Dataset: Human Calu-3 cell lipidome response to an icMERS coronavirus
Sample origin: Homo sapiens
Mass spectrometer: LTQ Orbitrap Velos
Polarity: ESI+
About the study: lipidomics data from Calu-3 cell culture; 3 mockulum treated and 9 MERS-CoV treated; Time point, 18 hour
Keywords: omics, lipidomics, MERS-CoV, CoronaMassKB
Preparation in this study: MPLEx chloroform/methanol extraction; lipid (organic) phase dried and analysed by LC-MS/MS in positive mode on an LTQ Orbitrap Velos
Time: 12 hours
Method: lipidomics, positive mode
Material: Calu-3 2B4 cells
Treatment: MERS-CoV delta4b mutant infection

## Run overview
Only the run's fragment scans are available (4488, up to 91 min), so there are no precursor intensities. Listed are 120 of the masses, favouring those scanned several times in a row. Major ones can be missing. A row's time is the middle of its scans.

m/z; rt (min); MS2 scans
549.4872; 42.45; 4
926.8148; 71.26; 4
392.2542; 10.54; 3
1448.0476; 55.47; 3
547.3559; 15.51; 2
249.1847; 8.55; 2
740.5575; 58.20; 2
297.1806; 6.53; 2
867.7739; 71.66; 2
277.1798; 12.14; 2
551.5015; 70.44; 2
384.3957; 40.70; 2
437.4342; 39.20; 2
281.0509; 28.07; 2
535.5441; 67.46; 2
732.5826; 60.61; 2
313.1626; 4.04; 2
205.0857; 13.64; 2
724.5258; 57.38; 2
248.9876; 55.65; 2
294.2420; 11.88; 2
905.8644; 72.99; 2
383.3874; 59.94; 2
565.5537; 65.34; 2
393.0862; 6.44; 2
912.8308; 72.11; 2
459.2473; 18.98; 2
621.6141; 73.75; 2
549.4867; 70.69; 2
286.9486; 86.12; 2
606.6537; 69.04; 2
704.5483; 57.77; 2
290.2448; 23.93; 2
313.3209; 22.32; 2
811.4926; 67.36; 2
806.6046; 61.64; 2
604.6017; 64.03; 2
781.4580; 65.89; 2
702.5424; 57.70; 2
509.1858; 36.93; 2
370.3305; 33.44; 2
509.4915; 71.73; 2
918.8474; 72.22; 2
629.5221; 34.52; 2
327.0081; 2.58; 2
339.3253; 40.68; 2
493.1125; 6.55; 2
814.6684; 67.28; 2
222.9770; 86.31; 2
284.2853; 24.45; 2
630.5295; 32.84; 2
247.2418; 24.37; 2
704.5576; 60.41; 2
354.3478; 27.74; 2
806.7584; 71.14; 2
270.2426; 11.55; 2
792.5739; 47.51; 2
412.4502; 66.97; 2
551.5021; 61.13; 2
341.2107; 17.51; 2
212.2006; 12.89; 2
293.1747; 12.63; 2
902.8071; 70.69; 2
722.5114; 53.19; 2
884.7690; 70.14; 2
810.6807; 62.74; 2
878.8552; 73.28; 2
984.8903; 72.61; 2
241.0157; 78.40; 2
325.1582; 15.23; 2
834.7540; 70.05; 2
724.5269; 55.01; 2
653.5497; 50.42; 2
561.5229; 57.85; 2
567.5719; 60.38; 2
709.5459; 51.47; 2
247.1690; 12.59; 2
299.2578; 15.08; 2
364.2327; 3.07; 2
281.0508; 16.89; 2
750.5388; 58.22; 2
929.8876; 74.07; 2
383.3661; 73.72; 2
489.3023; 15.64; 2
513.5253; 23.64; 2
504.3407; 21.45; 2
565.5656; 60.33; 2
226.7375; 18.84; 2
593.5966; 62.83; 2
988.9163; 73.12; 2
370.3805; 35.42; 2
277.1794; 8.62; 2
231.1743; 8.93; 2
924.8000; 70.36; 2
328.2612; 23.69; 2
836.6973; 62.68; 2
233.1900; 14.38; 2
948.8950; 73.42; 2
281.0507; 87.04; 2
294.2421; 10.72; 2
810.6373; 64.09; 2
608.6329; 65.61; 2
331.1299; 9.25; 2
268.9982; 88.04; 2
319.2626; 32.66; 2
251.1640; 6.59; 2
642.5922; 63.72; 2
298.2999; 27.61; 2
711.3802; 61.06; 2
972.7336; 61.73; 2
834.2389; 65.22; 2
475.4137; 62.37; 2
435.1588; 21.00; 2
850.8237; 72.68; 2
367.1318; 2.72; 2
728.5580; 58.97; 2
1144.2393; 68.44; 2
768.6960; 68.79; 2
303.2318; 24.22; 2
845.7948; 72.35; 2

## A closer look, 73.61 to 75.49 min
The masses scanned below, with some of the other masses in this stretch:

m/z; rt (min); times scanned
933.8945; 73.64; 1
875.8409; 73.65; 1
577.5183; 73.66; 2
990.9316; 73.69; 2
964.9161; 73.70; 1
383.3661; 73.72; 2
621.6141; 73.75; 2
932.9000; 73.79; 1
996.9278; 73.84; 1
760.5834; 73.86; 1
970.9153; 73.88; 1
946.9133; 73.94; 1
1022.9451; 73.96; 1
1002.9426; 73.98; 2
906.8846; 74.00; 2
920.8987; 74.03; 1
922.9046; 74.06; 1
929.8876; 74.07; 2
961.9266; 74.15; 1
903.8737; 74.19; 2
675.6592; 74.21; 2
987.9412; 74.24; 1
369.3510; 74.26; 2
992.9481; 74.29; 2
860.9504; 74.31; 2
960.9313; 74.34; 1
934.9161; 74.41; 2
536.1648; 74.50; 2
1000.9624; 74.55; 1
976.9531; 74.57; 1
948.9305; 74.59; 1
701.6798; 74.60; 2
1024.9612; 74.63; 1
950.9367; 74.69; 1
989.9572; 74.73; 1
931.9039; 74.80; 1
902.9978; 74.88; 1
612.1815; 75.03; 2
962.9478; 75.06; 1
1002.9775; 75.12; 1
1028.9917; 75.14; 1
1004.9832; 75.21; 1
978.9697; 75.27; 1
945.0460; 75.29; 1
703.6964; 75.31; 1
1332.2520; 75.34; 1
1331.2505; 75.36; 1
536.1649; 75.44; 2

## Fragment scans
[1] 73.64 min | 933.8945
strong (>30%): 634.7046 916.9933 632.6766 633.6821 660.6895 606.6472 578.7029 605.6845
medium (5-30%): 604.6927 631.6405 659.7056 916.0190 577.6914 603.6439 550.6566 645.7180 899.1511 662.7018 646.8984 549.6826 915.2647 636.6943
Ion formula probably C59H117N2O5+. This scan alone may not settle the call.

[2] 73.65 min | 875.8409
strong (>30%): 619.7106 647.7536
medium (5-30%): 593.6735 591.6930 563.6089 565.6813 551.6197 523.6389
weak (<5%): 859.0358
C57H111O5+; most likely C57H110O5 as [M+H]+. No structure assigned. This scan alone may not settle the call.
Annotated peaks:
  619.7106: C44H91+

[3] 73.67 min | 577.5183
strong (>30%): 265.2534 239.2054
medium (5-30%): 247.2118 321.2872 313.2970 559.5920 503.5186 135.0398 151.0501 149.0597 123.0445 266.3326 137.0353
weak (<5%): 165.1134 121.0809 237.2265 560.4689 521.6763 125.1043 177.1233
Ion formula probably C37H69O4+.

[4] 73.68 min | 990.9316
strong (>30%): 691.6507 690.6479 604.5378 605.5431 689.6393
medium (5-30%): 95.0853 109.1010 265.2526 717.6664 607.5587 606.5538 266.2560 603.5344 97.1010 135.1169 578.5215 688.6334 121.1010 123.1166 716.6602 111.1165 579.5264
Ion formula probably C63H122NO6+. What was isolated is the M+2 isotope of that ion.

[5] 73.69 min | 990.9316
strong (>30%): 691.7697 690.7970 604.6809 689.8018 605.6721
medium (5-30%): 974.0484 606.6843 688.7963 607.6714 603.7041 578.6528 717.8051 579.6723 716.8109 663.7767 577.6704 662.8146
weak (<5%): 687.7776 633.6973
Ion formula probably C63H122NO6+. What was isolated is the M+2 isotope of that ion.

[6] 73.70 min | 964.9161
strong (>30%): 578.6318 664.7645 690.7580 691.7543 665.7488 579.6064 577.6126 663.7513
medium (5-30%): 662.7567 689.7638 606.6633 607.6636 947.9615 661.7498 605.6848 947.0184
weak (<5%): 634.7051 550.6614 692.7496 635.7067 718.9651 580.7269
Ion formula probably C61H120NO6+. What was isolated is the M+2 isotope of that ion.

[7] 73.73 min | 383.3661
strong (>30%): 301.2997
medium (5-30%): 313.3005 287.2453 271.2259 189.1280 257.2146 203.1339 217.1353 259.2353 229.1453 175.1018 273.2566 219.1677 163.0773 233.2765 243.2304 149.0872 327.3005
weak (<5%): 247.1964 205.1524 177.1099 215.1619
Ion formula probably C28H47+. This scan alone may not settle the call. Some main peaks are unassigned, so the spectrum may be mixed.

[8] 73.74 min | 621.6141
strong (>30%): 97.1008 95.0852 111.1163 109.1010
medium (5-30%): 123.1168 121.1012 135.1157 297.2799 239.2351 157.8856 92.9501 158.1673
Low-mass fragments fit 123.1168 C9H15+, 121.1012 C9H13+, 111.1163 C8H15+, 109.1010 C8H13+, 97.1008 C7H13+, 95.0852 C7H11+.

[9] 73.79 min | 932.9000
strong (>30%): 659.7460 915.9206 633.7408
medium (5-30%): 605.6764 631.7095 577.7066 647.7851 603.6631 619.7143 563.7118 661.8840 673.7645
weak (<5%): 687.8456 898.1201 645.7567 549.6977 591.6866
Ion formula probably C60H118NO5+.

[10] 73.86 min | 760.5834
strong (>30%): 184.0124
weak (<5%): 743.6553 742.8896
The ion is C42H83NO8P+. Class: Glycerophospholipids.

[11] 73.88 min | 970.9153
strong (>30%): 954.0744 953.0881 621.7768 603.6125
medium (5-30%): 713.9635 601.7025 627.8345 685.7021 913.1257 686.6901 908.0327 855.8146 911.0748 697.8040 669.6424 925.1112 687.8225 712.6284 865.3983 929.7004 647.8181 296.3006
Ion formula probably C63H120NO5+.

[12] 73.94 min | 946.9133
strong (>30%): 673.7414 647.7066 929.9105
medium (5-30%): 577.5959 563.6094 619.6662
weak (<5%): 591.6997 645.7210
Ion formula probably C61H120NO5+. This scan alone may not settle the call.
Annotated peaks:
  647.7066: C45H91O+

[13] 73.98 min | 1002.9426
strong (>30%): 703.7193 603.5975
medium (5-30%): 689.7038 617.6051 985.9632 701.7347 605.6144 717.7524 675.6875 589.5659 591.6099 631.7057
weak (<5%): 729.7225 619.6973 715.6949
Ion formula probably C64H124NO6+.
Annotated peaks:
  591.6099: C40H79O2+

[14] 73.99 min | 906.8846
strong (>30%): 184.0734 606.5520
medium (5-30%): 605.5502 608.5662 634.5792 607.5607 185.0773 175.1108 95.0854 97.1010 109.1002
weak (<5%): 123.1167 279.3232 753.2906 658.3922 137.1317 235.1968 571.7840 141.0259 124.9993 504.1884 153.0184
Low-mass fragments fit 97.1010 C7H13+, 95.0854 C7H11+.

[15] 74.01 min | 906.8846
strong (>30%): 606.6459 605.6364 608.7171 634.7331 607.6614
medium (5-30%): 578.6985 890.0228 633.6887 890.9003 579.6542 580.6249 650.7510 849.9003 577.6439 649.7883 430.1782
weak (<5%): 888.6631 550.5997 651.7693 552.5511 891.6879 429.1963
Ion formula probably C58H116NO5+. This scan alone may not settle the call.

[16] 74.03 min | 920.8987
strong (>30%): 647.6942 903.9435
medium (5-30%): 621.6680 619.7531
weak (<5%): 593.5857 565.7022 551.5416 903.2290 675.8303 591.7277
Ion formula probably C59H118NO5+. This scan alone may not settle the call.
Annotated peaks:
  551.5416: C36H71O3+
  593.5857: C39H77O3+

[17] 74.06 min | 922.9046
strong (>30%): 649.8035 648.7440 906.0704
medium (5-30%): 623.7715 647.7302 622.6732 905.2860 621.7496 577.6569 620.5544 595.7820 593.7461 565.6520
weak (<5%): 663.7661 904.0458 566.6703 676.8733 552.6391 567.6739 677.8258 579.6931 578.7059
Ion formula probably C59H118NO5+. What was isolated is the M+2 isotope of that ion.

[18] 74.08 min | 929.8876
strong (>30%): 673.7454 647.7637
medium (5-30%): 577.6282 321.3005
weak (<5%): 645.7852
Ion formula probably C61H117O5+. This scan alone may not settle the call.

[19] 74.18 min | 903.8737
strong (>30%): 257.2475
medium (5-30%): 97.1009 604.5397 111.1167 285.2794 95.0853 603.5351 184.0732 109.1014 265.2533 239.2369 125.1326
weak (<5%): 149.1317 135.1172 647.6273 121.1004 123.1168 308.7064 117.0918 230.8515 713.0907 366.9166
Ion formula probably C59H115O5+.
Annotated peaks:
  95.0853: C7H11+
  97.1009: C7H13+
  109.1014: C8H13+
  111.1167: C8H15+
  121.1004: C9H13+
  125.1326: C9H17+
  135.1172: C10H15+
  149.1317: C11H17+
  239.2369: C16H31O+
  257.2475: C16H33O2+
  265.2533: C18H33O+
  285.2794: C18H37O2+

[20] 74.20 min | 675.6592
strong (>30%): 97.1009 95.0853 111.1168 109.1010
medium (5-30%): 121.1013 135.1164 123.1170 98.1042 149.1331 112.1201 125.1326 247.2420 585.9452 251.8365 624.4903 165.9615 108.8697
Low-mass fragments fit 135.1164 C10H15+, 125.1326 C9H17+, 123.1170 C9H15+, 121.1013 C9H13+, 111.1168 C8H15+, 109.1010 C8H13+, 97.1009 C7H13+, 95.0853 C7H11+.

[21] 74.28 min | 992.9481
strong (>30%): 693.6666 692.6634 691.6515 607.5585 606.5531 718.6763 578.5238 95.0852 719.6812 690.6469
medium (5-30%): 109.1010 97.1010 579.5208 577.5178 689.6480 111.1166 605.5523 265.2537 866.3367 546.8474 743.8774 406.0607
Ion formula probably C63H124NO6+. What was isolated is the M+2 isotope of that ion.

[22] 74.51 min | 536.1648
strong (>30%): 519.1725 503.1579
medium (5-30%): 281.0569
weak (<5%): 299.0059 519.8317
Reads as siloxane background ion. This scan alone may not settle the call.

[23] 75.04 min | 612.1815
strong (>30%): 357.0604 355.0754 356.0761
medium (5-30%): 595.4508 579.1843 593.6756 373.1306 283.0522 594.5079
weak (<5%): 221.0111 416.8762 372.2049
Ranked ion formulas (unconfirmed): C29H30N3O12+, score 0.10.

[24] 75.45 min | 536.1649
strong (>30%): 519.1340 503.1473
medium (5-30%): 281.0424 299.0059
Reads as siloxane background ion. This scan alone may not settle the call.

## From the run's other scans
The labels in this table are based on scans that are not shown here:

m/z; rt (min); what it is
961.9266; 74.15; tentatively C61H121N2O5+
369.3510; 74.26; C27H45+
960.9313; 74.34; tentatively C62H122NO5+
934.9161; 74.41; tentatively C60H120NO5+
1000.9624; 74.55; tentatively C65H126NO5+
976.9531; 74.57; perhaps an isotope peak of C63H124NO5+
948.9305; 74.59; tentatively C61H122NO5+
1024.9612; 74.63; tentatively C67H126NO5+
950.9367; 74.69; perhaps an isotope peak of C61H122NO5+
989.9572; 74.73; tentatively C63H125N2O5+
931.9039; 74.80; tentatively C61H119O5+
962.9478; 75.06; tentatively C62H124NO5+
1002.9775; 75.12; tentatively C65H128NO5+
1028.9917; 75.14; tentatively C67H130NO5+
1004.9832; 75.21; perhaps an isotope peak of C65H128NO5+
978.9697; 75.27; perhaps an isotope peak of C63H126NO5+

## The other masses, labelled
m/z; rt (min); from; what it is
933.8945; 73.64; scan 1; tentatively C59H117N2O5+
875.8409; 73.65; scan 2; probably C57H110O5 [M+H]+
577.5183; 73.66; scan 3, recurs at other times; tentatively C37H69O4+ (perhaps background, or a peak's tail)
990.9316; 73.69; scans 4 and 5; perhaps an isotope peak of C63H122NO6+
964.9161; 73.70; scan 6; perhaps an isotope peak of C61H120NO6+
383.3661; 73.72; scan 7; tentatively C28H47+ (the spectrum may be mixed)
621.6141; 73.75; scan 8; unlabelled
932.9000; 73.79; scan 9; tentatively C60H118NO5+
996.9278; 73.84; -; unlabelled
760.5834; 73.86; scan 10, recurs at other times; C42H83NO8P+ (perhaps background, or a peak's tail)
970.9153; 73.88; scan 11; tentatively C63H120NO5+
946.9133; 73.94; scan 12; tentatively C61H120NO5+
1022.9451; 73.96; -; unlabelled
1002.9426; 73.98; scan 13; tentatively C64H124NO6+
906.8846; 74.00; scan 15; tentatively C58H116NO5+
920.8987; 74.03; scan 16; tentatively C59H118NO5+
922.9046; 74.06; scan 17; perhaps an isotope peak of C59H118NO5+
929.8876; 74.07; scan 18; tentatively C61H117O5+
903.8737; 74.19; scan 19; tentatively C59H115O5+
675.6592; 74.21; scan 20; unlabelled
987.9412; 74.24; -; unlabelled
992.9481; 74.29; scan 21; perhaps an isotope peak of C63H124NO6+
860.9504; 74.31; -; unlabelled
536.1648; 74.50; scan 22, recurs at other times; probably a siloxane background ion (perhaps background, or a peak's tail)
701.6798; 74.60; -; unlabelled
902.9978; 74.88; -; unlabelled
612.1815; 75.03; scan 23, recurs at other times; unlabelled (perhaps background, or a peak's tail)
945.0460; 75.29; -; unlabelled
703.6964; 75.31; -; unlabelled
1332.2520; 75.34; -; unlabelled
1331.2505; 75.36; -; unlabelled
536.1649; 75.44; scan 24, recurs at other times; probably a siloxane background ion (perhaps background, or a peak's tail)